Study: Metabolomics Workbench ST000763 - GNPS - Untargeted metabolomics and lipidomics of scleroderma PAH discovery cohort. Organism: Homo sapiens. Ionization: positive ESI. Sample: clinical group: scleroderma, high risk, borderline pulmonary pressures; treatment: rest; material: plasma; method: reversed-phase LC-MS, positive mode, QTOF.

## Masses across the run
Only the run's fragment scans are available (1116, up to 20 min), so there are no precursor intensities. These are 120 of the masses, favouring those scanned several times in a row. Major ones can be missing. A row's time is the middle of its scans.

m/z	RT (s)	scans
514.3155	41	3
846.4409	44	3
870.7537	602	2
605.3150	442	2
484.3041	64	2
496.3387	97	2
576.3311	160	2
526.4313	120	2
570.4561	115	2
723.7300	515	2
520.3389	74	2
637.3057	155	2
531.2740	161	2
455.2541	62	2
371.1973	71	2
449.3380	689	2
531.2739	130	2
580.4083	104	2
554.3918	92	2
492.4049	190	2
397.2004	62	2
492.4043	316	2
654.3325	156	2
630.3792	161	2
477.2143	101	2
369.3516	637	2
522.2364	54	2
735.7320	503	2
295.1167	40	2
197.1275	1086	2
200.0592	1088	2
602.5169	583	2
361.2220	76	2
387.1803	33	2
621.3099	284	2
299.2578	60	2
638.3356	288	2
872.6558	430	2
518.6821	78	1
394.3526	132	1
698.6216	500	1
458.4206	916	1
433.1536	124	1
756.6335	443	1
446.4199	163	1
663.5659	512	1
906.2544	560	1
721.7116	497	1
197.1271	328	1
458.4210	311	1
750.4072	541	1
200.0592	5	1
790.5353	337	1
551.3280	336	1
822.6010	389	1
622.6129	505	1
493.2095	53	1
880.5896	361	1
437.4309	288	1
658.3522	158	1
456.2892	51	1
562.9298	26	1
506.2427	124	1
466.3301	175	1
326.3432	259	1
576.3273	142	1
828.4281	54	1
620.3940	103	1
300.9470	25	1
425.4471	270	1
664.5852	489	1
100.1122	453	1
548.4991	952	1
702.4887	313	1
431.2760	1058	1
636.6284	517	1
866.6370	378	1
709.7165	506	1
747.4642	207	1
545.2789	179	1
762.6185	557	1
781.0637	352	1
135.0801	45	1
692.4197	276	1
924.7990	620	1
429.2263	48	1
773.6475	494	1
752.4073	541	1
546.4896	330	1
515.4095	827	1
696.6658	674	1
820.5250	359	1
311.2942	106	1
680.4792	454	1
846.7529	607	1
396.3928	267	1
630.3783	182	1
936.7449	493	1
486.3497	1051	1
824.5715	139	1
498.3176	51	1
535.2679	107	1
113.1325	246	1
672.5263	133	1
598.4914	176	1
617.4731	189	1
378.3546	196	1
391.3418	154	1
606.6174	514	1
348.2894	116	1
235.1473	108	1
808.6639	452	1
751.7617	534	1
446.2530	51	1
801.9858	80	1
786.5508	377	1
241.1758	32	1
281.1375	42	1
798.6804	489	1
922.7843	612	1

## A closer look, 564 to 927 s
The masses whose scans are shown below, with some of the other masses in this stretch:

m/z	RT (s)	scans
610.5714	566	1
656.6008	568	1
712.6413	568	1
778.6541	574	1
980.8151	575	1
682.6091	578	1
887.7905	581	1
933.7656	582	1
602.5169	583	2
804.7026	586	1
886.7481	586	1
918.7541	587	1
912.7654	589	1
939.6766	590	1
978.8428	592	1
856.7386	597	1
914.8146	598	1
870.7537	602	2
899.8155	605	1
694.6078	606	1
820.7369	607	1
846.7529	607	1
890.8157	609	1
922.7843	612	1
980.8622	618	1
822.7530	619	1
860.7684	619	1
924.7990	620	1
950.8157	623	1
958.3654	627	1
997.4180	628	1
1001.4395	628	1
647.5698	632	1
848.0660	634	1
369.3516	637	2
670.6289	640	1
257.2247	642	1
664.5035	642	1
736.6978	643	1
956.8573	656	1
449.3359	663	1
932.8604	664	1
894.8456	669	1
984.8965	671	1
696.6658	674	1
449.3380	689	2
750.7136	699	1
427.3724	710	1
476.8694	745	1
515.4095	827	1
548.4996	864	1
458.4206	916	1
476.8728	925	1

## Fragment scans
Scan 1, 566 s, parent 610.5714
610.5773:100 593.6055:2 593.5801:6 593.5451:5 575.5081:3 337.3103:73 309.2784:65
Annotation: Ion formula probably C38H76NO4+. Estimated probability 0.66.
Fragment ions:
- 309.2784 C20H37O2+
- 337.3103 C22H41O2+
- 610.5773 precursor

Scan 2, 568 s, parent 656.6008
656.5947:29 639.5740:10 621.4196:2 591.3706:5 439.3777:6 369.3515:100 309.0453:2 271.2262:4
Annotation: Ion formula probably C43H78NO3+. This scan alone may not settle the call. Estimated probability 0.75.
Fragment ions:
- 369.3515 C27H45+
- 639.5740 C43H75O3+
- 656.5947 precursor

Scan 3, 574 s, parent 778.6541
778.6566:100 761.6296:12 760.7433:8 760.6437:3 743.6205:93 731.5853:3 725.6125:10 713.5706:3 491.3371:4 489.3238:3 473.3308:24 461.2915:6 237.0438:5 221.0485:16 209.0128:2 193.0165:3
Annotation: Losses from the precursor: NH3 to 761.6296, H2O + NH3 to 743.6205.

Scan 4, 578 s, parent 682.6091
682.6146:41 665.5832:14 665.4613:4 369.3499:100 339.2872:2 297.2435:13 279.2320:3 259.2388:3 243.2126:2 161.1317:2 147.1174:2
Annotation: Losses from the precursor: NH3 to 665.5832. Ranked ion formulas (unconfirmed): C40H80N3O5+, score 0.65. If right, neutral C40H76N2O5, [M+NH4]+. Assuming C40H80N3O5+: assigned ions: 665.5832 C40H77N2O5+, 369.3499 C22H45N2O2+, 297.2435 C18H33O3+.

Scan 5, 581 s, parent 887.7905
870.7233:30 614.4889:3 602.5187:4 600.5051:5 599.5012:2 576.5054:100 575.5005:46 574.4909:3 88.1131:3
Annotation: Ion formula C56H104NO6+; adduct and structure open. What was isolated is the M+1 isotope of that ion.

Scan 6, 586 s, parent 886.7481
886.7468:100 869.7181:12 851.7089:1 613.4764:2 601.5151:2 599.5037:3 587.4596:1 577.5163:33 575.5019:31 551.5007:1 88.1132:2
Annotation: Ion formula probably C55H100NO7+. Another ion of the same compound would help confirm this.

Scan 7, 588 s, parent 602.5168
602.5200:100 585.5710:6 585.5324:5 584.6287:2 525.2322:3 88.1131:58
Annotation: Fragments with one fitting formula: 88.1131 C5H14N+. Ranked ion formulas (unconfirmed): C38H68NO4+, score 0.13.

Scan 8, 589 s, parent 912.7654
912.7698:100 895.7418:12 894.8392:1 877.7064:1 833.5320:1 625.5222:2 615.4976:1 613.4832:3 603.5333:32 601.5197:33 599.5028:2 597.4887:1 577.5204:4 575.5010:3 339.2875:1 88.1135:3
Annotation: Ion formula probably C57H102NO7+.
Fragment ions:
- 575.5010 C37H67O4+
- 577.5204 C37H69O4+
- 599.5028 C39H67O4+
- 601.5197 C39H69O4+
- 603.5333 C39H71O4+
- 613.4832 C39H65O5+
- 625.5222 C41H69O4+
- 895.7418 C57H99O7+
- 912.7698 precursor

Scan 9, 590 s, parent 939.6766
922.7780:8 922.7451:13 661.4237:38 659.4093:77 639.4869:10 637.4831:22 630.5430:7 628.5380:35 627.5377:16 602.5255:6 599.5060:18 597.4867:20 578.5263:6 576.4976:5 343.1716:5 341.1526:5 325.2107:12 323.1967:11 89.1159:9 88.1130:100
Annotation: Ion formula probably C59H96KO6+. Another ion of the same compound would help confirm this. Estimated probability 0.79.
Fragment ions:
- 343.1716 C24H23O2+
- 599.5060 C39H67O4+
- 627.5377 C41H71O4+
- 628.5380 C43H73K+•
- 659.4093 C40H60KO5+
- 661.4237 C40H62KO5+

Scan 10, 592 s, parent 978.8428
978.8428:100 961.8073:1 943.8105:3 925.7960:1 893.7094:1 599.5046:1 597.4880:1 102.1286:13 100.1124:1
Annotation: Losses from the precursor: H2O + NH3 to 943.8105. Fragments with one fitting formula: 102.1286 C6H16N+, 100.1124 C6H14N+.

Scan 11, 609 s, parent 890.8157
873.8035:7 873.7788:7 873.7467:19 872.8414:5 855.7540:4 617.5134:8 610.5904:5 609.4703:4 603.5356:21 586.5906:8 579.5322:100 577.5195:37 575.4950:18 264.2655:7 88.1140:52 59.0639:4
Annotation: Ion formula C56H108NO6+; adduct and structure open. This scan alone may not settle the call.

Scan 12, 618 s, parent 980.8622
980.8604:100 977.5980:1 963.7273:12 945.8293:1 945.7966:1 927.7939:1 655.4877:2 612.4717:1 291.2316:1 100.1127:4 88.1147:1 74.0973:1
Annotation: Fragments with one fitting formula: 100.1127 C6H14N+, 74.0973 C4H12N+.

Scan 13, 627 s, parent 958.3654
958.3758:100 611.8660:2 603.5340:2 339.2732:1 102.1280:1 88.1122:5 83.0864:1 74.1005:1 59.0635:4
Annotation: Fragments with one fitting formula: 102.1280 C6H16N+, 88.1122 C5H14N+, 83.0864 C6H11+.

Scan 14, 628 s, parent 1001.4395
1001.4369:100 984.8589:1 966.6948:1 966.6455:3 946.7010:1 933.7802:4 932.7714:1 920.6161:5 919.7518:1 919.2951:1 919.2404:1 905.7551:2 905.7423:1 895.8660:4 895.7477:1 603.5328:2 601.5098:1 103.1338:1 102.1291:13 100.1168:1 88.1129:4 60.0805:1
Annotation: Fragments with one fitting formula: 88.1129 C5H14N+, 60.0805 C3H10N+.

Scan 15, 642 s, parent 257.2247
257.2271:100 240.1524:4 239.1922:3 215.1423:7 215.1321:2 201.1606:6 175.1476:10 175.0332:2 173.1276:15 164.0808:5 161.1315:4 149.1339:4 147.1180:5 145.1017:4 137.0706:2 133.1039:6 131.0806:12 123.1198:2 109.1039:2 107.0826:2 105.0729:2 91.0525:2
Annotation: No annotation.

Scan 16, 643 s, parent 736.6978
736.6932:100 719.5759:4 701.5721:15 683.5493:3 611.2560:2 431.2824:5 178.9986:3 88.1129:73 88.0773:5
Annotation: Fragments with one fitting formula: 88.1129 C5H14N+. Ranked ion formulas (unconfirmed): C50H90NO2+, score 0.23.

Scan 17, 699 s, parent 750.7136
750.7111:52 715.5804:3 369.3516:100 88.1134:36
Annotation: Probably CE 24:2, C51H88O2, as [M+NH4]+. Estimated probability 0.78.
Fragment ions:
- 369.3516 C27H45+
- 750.7111 precursor

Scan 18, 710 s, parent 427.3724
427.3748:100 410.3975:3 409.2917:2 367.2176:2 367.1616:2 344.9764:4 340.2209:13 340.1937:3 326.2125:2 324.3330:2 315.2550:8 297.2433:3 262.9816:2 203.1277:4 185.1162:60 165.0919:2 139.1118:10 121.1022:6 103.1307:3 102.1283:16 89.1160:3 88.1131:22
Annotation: Fragments with one fitting formula: 121.1022 C9H13+, 102.1283 C6H16N+, 88.1131 C5H14N+.

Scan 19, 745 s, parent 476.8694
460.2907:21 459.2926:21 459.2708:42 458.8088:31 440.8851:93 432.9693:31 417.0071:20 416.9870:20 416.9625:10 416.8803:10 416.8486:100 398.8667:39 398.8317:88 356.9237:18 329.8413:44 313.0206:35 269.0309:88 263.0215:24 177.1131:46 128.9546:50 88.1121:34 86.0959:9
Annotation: Losses from the precursor: C2H4O2 to 416.8486. Fragments with one fitting formula: 88.1121 C5H14N+, 86.0959 C5H12N+.

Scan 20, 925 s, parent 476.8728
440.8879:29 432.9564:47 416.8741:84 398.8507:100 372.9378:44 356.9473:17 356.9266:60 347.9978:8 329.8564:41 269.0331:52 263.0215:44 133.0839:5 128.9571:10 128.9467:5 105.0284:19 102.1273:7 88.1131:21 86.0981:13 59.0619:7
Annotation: Reads as inorganic or metal-containing ion. Estimated probability 0.65.

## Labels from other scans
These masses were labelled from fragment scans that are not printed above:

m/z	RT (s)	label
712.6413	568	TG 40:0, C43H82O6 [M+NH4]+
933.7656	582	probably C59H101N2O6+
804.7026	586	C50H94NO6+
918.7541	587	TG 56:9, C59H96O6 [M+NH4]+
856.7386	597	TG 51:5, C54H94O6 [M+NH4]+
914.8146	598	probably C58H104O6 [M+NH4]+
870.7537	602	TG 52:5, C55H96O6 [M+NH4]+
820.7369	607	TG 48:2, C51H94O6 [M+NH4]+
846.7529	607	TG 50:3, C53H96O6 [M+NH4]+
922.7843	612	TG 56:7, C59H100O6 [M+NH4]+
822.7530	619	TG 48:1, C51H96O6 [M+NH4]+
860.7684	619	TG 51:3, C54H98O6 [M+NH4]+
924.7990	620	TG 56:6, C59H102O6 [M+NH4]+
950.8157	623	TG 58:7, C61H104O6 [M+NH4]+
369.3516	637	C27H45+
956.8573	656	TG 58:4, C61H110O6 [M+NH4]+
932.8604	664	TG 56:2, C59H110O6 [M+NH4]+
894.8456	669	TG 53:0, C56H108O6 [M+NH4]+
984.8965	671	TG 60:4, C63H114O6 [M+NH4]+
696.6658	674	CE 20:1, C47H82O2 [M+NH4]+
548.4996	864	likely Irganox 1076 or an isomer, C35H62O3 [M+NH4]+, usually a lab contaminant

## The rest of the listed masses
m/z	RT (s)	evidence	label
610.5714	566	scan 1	tentatively C38H76NO4+
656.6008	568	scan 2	tentatively C43H78NO3+
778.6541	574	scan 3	unassigned
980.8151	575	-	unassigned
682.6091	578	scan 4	unassigned
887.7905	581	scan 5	perhaps an isotope peak of C56H104NO6+
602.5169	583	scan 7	unassigned
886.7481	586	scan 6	tentatively C55H100NO7+
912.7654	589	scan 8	tentatively C57H102NO7+
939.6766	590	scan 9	tentatively C59H96KO6+
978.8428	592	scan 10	unassigned
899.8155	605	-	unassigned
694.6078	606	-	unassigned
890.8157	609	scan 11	probably C56H108NO6+
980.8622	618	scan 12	unassigned
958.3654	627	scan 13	unassigned
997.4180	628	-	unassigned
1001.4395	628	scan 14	unassigned
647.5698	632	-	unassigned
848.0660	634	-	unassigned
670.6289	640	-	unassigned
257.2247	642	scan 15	unassigned
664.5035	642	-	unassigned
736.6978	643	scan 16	unassigned
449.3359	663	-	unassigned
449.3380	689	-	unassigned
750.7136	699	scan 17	likely CE 24:2, C51H88O2 [M+NH4]+
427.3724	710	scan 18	unassigned
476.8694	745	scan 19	unassigned
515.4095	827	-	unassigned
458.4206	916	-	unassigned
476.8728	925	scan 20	probably an inorganic or metal-containing ion